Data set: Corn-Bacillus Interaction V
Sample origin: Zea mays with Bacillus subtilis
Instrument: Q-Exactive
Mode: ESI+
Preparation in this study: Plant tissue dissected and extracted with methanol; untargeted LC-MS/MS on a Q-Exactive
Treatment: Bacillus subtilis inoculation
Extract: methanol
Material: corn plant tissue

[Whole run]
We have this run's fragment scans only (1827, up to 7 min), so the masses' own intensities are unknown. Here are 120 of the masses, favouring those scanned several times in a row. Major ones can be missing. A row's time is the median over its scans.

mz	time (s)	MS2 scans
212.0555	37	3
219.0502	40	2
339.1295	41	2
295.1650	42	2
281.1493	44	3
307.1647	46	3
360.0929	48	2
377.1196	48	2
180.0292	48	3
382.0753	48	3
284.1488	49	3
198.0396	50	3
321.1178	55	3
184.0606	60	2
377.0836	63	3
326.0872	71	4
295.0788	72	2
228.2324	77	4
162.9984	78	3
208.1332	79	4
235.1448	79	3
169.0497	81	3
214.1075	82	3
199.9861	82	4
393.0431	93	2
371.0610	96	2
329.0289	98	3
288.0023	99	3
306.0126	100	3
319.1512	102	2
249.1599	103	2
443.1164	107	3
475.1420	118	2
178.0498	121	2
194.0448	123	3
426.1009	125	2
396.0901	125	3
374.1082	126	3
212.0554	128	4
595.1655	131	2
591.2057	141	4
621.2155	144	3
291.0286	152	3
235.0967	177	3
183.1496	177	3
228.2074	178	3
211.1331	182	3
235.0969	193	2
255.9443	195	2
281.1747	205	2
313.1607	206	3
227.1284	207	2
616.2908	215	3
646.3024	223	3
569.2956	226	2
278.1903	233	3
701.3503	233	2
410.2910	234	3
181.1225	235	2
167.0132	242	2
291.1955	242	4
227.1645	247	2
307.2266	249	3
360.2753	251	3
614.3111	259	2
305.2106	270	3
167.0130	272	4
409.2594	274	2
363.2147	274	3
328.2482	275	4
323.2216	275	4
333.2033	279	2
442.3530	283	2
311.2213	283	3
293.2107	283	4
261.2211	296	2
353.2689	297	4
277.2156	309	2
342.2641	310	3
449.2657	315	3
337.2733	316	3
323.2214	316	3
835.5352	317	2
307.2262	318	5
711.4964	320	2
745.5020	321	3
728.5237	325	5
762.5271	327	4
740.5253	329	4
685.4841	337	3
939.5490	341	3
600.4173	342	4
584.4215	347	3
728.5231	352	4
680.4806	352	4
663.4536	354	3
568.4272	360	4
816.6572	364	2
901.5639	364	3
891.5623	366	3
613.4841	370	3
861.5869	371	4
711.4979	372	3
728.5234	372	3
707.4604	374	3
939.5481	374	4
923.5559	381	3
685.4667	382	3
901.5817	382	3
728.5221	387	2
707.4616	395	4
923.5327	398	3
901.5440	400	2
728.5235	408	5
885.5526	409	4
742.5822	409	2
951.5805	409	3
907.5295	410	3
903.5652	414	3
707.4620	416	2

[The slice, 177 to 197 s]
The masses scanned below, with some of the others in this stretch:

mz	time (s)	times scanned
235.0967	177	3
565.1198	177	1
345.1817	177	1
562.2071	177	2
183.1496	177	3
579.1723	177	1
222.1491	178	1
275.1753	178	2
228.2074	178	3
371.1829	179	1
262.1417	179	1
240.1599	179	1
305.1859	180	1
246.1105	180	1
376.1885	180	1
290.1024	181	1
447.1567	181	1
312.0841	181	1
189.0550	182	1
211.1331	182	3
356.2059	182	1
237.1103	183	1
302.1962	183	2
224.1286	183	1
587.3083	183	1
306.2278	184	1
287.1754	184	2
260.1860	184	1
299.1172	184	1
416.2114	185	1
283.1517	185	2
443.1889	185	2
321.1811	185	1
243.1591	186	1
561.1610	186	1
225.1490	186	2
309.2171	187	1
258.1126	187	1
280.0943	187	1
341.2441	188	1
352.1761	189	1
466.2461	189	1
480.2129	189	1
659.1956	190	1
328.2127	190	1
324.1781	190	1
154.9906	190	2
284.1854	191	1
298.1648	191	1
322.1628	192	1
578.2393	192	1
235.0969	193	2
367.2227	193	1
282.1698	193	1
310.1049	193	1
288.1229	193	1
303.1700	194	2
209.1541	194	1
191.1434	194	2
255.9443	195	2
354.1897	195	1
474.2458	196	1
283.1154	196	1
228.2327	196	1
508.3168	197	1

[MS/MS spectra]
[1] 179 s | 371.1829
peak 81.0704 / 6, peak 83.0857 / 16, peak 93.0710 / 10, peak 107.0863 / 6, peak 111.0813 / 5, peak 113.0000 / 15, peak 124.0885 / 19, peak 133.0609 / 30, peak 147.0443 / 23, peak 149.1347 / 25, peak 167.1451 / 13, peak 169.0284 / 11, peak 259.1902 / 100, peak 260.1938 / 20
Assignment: Ion formula probably C20H28NaO5+. This ion alone may not settle the call.

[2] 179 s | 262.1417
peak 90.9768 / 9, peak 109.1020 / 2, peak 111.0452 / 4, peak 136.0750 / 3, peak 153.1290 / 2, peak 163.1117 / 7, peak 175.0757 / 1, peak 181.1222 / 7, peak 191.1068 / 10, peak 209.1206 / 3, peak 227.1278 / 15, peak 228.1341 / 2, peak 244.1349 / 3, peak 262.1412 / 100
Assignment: The ion is C13H21NNaO3+. This ion alone may not settle the call.
Assigned peaks: 109.1020 C8H13+; 136.0750 C8H10NO+; 163.1117 C11H15O+; 175.0757 C11H11O2+; 181.1222 C11H17O2+; 191.1068 C12H15O2+; 262.1412 C13H21NNaO3+ (precursor)

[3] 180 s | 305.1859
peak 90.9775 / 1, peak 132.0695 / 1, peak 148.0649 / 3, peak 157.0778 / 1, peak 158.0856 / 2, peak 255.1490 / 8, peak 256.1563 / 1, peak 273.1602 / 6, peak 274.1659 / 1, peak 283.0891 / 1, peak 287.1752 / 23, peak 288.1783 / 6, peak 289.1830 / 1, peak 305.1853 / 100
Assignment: Ion formula probably C17H25N2O3+.
Assigned peaks: 255.1490 C16H19N2O+; 273.1602 C16H21N2O2+; 287.1752 C17H23N2O2+; 305.1853 C17H25N2O3+ (precursor)

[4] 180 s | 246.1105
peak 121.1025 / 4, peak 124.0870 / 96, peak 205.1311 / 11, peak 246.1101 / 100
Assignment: Ion formula probably C12H17NNaO3+. This ion alone may not settle the call.

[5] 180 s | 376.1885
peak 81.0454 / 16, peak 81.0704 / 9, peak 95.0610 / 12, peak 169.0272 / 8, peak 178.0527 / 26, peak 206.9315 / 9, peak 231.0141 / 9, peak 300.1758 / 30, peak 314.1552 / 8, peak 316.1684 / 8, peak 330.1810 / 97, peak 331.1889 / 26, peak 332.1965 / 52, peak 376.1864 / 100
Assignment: Small ions: 95.0610 C5H7N2+, 81.0704 C6H9+, 81.0454 C4H5N2+.

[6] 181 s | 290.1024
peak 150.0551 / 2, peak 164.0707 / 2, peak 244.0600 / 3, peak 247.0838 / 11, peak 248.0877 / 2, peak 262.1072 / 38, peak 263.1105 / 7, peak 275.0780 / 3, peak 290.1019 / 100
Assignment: Ion C15H16NO5+, likely [M+H]+ of C15H15NO5; structure open.
Assigned peaks: 150.0551 C8H8NO2+; 164.0707 C9H10NO2+; 244.0600 C13H10NO4+; 247.0838 C13H13NO4+•; 262.1072 C14H16NO4+; 290.1019 C15H16NO5+ (precursor)

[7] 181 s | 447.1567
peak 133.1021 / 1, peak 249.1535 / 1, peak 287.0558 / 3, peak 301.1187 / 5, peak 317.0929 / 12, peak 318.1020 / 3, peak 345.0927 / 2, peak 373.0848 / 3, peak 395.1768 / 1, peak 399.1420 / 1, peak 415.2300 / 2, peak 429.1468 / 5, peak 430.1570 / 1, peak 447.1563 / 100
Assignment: Ion C20H28N2NaO6S+, likely [M+Na]+ of C20H28N2O6S; structure open. A better scan would help confirm this.
Assigned peaks: 133.1021 C10H13+; 249.1535 C12H25O3S+; 287.0558 C10H16NaO6S+; 317.0929 C14H18N2NaO3S+; 318.1020 C13H20NO6S+; 345.0927 C17H17N2O4S+; 373.0848 C16H18N2NaO5S+; 429.1468 C20H26N2NaO5S+; 447.1563 C20H28N2NaO6S+ (precursor)

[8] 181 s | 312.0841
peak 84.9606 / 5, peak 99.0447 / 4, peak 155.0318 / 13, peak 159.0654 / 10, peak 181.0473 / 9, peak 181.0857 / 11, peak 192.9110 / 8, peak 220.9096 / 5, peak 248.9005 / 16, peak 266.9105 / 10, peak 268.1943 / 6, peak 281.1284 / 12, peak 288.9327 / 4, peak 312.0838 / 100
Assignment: Appears at about the same time as scan 6, and together they fit one molecule, C15H15NO5, as [M+H]+ there and [M+Na]+ here. The ion is then C15H15NNaO5+.

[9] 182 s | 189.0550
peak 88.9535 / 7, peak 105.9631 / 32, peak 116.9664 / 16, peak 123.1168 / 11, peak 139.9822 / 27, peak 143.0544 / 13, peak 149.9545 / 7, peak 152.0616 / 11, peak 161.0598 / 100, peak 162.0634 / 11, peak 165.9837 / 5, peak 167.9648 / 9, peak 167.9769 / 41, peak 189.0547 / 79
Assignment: Ion formula probably C11H9O3+. The call may need more than this one scan.

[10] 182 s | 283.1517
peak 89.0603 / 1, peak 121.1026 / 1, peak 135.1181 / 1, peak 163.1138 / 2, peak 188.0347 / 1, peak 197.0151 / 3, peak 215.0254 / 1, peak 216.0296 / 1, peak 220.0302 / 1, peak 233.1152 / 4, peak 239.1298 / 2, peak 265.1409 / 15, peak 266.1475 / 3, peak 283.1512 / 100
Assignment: Ion C13H24NaO5+, likely [M+Na]+ of C13H24O5; structure open.
Assigned peaks: 89.0603 C4H9O2+; 265.1409 C13H22NaO4+; 283.1512 C13H24NaO5+ (precursor)

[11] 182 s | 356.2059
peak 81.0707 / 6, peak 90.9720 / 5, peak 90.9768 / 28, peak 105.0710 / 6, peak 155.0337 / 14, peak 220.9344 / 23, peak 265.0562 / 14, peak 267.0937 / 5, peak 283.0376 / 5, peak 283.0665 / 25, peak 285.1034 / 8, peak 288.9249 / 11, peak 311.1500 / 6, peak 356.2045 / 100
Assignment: Small ions: 81.0707 C6H9+.

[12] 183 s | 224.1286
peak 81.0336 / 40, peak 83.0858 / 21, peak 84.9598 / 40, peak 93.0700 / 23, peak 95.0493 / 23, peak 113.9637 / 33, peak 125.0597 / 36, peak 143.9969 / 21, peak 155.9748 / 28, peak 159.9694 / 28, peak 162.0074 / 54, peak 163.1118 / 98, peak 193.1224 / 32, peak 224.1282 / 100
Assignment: Ion formula probably C12H18NO3+. The call may need more than this one scan.
Assigned peaks: 81.0336 C5H5O+; 83.0858 C6H11+; 93.0700 C7H9+; 95.0493 C6H7O+; 125.0597 C7H9O2+; 163.1118 C11H15O+; 224.1282 C12H18NO3+ (precursor)

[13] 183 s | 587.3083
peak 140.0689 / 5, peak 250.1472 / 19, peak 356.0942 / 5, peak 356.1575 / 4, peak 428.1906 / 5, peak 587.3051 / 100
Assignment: Ion formula probably C27H48NaO12+. This ion alone may not settle the call.

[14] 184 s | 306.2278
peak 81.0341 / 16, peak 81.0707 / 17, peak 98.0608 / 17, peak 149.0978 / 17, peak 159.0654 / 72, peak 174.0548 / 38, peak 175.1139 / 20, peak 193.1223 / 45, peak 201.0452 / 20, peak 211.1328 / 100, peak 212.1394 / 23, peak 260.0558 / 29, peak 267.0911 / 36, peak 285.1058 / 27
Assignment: Formula candidates: C15H32NO5+, score 0.81. If right, neutral C15H31NO5, [M+H]+. Under C15H32NO5+: fragments: 211.1328 C12H19O3+, 193.1223 C12H17O2+, 159.0654 C7H11O4+, 98.0608 C5H8NO+, 81.0707 C6H9+, 81.0341 C5H5O+.

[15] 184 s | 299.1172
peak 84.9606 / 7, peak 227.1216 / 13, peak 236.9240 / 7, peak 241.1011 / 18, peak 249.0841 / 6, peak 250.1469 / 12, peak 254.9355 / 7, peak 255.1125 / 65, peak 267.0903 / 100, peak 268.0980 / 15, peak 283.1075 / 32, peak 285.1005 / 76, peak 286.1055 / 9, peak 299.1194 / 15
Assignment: Likely metal adduct ion.

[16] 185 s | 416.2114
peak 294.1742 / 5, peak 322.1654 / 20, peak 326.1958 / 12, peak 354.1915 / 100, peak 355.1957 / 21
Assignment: Formula candidates: C20H34NO6S+, score 0.11.

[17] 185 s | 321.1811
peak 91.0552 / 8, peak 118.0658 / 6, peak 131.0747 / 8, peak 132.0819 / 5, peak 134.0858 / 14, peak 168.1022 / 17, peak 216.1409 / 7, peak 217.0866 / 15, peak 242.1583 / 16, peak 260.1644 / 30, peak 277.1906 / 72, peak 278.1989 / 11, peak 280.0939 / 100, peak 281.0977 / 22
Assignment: Losses from the precursor: CO2 to 277.1906. Small ions: 118.0658 C8H8N+, 91.0552 C7H7+.

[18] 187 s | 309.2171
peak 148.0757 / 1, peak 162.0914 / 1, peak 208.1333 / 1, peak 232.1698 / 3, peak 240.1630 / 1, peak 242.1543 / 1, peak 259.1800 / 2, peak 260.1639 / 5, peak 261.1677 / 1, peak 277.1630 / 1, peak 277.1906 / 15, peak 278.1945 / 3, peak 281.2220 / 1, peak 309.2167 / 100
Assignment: Ion formula probably C17H29N2O3+. A better scan would help confirm this.
Assigned peaks: 148.0757 C9H10NO+; 162.0914 C10H12NO+; 208.1333 C12H18NO2+; 232.1698 C15H22NO+; 242.1543 C16H20NO+; 259.1800 C16H23N2O+; 260.1639 C16H22NO2+; 277.1906 C16H25N2O2+; 281.2220 C16H29N2O2+; 309.2167 C17H29N2O3+ (precursor)

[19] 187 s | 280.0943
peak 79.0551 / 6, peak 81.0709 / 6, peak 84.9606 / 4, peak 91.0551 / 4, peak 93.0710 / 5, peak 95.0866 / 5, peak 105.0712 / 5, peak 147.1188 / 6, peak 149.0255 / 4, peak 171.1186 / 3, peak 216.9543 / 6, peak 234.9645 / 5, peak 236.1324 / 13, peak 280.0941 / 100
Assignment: The ion is C15H15NNaO3+. This ion alone may not settle the call.

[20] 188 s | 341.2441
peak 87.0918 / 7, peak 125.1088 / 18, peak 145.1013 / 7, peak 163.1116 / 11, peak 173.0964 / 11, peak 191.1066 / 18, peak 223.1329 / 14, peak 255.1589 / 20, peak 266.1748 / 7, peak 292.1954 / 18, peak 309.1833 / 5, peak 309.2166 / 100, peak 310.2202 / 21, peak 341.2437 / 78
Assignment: Losses from the precursor: CH4O to 309.2166. Small ions: 145.1013 C11H13+, 87.0918 C4H11N2+. Formula candidates: C18H33N2O4+, score 0.19.

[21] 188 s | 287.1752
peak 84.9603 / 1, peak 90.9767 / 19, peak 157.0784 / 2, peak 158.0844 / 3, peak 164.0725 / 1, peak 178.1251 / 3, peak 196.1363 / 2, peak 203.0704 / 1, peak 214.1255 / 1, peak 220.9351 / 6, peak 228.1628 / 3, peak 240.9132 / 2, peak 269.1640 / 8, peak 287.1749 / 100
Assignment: Ion formula probably C17H23N2O2+. A better scan would help confirm this.

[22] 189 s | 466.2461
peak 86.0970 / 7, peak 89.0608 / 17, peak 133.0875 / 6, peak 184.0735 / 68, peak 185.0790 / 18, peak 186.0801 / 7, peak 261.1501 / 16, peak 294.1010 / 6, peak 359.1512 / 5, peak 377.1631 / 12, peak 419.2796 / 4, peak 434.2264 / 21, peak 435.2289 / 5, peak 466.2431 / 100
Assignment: Small ions: 89.0608 C4H9O2+, 86.0970 C5H12N+. Possible markers: 89.0608 (polyethylene glycol unit).

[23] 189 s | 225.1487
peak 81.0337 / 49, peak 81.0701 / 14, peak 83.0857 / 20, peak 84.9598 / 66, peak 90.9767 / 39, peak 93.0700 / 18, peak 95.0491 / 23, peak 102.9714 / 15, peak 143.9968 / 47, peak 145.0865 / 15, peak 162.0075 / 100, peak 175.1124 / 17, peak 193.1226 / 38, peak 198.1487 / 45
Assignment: Ion C13H21O3+, likely [M+H]+ of C13H20O3; structure open. Much of the strong signal is not assigned to this ion.

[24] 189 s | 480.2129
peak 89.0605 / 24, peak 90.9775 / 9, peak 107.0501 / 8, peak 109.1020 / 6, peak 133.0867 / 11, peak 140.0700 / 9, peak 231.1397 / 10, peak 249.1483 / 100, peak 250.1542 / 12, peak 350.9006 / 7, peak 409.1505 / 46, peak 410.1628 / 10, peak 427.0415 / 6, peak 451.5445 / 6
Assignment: Small ions: 133.0867 C6H13O3+, 109.1020 C8H13+, 107.0501 C7H7O+, 89.0605 C4H9O2+. Possible markers: 89.0605 (polyethylene glycol unit). Formula candidates: C26H30N3O6+, score 0.09.

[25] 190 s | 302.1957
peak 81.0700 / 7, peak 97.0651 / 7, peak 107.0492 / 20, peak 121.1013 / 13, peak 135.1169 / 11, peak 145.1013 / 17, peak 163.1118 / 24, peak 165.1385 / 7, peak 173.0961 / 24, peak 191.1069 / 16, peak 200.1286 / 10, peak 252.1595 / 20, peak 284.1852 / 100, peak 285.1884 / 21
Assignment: Ion C15H28NO5+, likely [M+H]+ of C15H27NO5; structure open.
Assigned peaks: 81.0700 C6H9+; 97.0651 C6H9O+; 107.0492 C7H7O+; 121.1013 C9H13+; 135.1169 C10H15+; 145.1013 C11H13+; 163.1118 C11H15O+; 173.0961 C12H13O+; 191.1069 C12H15O2+; 200.1286 C10H18NO3+; 252.1595 C14H22NO3+; 284.1852 C15H26NO4+

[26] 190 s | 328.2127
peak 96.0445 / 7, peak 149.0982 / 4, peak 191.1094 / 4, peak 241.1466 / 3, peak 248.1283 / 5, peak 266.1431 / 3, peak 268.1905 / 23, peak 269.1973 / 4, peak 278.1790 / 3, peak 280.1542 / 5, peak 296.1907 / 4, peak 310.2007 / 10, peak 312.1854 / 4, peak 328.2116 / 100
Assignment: The ion is C17H30NO5+. A better scan would help confirm this.
Assigned peaks: 96.0445 C5H6NO+; 241.1466 C16H19NO+•; 248.1283 C14H18NO3+; 268.1905 C15H26NO3+; 280.1542 C15H22NO4+; 310.2007 C17H28NO4+; 328.2116 C17H30NO5+ (precursor)

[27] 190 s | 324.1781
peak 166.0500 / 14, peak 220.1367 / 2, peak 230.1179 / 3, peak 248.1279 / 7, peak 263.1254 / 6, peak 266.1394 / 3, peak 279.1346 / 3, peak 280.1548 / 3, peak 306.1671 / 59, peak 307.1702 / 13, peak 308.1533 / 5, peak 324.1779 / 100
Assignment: Ion C15H27NNaO5+, likely [M+Na]+ of C15H27NO5; structure open.
Assigned peaks: 166.0500 C8H8NO3+; 263.1254 C13H20NaO4+; 306.1671 C15H25NNaO4+; 324.1779 C15H27NNaO5+ (precursor)

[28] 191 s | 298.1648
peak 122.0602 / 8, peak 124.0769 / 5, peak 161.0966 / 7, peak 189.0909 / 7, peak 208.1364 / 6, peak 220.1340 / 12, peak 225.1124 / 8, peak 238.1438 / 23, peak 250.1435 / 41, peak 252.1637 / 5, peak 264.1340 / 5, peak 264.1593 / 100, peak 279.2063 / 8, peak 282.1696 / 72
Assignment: The ion is C15H24NO5+.

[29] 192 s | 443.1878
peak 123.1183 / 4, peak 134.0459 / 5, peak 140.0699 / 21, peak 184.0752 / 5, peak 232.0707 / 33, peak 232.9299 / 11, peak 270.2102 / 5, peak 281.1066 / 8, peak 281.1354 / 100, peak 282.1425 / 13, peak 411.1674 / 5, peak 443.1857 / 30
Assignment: Ion C19H32NaO10+, likely [M+Na]+ of C19H32O10; structure open. A better scan would help confirm this.
Assigned peaks: 281.1354 C13H22NaO5+; 443.1857 C19H32NaO10+ (precursor)

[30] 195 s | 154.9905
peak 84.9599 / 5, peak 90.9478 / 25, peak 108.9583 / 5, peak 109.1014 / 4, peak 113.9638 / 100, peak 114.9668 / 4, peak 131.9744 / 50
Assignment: Likely inorganic or metal-containing ion.

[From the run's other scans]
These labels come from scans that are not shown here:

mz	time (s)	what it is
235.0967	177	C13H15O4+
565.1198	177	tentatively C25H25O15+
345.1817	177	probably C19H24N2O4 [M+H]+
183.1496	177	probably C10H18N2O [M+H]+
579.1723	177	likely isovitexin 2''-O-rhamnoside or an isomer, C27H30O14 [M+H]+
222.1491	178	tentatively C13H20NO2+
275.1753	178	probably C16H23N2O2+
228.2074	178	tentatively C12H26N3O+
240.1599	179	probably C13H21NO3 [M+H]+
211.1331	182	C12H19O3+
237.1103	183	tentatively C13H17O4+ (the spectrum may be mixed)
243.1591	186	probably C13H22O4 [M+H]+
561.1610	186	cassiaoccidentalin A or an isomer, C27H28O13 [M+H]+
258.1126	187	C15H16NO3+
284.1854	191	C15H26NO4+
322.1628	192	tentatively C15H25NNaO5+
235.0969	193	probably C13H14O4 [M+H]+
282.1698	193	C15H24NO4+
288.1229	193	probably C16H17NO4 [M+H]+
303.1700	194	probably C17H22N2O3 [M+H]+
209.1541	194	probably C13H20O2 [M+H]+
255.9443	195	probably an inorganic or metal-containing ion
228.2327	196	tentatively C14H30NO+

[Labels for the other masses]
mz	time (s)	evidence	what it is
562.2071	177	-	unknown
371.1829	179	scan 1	tentatively C20H28NaO5+
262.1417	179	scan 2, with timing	probably [M+Na]+ of the molecule that gives 240.1599 (C13H21NO3)
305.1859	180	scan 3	tentatively C17H25N2O3+
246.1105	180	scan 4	tentatively C12H17NNaO3+
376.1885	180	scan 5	unknown
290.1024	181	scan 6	probably C15H15NO5 [M+H]+
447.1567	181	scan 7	probably C20H28N2O6S [M+Na]+
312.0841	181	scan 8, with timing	probably [M+Na]+ of the molecule that gives 290.1024 (C15H15NO5)
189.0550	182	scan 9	tentatively C11H9O3+
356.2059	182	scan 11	unknown
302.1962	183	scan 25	probably C15H27NO5 [M+H]+
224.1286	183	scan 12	tentatively C12H18NO3+
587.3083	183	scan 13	tentatively C27H48NaO12+
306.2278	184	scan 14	unknown
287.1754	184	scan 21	tentatively C17H23N2O2+
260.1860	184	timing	probably [M+NH4]+ of the molecule that gives 243.1591 (C13H22O4)
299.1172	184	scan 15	probably a metal adduct ion
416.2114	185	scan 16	unknown
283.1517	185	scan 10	probably C13H24O5 [M+Na]+
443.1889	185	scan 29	probably C19H32O10 [M+Na]+
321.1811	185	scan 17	unknown
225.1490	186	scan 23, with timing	probably [M+H-H2O]+ of the molecule that gives 243.1591 (C13H22O4)
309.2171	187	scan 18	tentatively C17H29N2O3+
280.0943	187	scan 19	probably C15H15NNaO3+
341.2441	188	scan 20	unknown
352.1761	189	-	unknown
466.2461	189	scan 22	unknown
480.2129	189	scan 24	unknown
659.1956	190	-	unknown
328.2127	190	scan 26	probably C17H30NO5+
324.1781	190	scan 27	probably C15H27NO5 [M+Na]+
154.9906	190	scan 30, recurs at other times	probably an inorganic or metal-containing ion (perhaps background, or a peak's tail)
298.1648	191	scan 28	probably C15H24NO5+
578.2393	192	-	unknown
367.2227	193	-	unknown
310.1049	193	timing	probably [M+Na]+ of the molecule that gives 288.1229 (C16H17NO4)
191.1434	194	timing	probably [M+H-H2O]+ of the molecule that gives 209.1541 (C13H20O2)
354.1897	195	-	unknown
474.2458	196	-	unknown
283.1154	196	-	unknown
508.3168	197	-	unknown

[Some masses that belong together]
- At 179 s, 2 masses probably come from one molecule, C13H21NO3: 240.1599 [M+H]+ and 262.1417 [M+Na]+.
- At 181 s, 2 masses probably come from one molecule, C15H15NO5: 290.1024 [M+H]+ and 312.0841 [M+Na]+.
- At 186 s, 3 masses probably come from one molecule, C13H22O4: 243.1591 [M+H]+, 260.1860 [M+NH4]+ and 225.1490 [M+H-H2O]+.
- At 193 s, 2 masses probably come from one molecule, C16H17NO4: 288.1229 [M+H]+ and 310.1049 [M+Na]+.
- At 194 s, 2 masses probably come from one molecule, C13H20O2: 209.1541 [M+H]+ and 191.1434 [M+H-H2O]+.